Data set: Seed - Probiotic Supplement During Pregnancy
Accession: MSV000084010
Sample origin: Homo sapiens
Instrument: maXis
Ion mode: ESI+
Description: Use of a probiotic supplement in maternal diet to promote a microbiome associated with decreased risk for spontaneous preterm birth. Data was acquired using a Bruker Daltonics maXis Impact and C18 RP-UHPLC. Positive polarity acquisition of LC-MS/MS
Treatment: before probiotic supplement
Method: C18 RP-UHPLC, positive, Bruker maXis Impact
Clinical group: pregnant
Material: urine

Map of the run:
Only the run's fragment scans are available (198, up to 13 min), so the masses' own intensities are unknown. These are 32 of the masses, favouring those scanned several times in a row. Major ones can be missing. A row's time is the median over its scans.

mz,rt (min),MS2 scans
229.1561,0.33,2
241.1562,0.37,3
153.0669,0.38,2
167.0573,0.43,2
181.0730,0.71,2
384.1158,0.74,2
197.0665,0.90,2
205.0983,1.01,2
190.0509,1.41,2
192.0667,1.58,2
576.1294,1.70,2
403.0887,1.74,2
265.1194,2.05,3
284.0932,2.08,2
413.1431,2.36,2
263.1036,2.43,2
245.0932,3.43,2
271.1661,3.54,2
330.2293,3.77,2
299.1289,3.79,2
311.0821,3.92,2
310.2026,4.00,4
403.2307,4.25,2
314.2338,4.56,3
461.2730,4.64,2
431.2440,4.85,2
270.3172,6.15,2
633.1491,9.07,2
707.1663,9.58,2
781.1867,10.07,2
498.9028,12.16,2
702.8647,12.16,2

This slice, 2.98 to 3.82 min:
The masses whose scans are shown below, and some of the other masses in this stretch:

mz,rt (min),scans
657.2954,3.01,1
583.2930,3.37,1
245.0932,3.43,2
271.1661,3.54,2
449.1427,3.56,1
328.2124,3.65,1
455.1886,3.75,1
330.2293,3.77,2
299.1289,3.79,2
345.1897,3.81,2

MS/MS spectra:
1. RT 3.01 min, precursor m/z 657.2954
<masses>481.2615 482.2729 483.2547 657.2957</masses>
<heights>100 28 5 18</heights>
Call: C26H50NaO17+; most likely C26H50O17 as [M+Na]+. No structure assigned. This scan alone may not settle the call. Confidence 0.76.
Fragment ions: 657.2957 = C26H50NaO17+ (precursor); 481.2615 = C20H42NaO11+ (loss of C6H8O6)
Possible structures for C26H50O17 [M+Na]+ (probability): 0.11 O=C(O)C1OC(OCCOCCOCCOCCOCCOCCOCCOCCOCCOCCO)C(O)C(O)C1O (in silico); 0.89 other

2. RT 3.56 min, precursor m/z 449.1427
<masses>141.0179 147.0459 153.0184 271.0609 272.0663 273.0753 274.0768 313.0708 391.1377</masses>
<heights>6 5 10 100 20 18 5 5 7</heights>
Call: Best ion formula, uncertain: C20H26NaO10+. Another ion of the same compound would help confirm this.

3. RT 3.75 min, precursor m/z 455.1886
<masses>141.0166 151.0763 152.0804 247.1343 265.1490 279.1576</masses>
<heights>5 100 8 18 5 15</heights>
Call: Low-mass fragments fit 151.0763 C9H11O2+. Formula: undetermined. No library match.

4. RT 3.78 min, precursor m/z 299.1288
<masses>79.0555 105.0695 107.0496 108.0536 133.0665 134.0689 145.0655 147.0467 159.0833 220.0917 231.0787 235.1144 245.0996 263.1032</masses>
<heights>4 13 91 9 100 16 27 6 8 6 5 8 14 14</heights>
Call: Best ion formula, uncertain: C18H19O4+. Another ion of the same compound would help confirm this.

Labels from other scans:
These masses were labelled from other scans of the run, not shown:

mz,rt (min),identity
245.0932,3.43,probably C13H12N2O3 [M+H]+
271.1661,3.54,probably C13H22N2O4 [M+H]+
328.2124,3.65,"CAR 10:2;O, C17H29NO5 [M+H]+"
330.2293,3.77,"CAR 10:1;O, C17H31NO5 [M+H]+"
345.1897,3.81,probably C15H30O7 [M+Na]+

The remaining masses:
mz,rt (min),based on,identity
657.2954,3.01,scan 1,probably C26H50O17 [M+Na]+
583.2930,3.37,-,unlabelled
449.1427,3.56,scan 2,tentatively C20H26NaO10+
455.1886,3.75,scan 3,unlabelled
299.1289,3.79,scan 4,tentatively C18H19O4+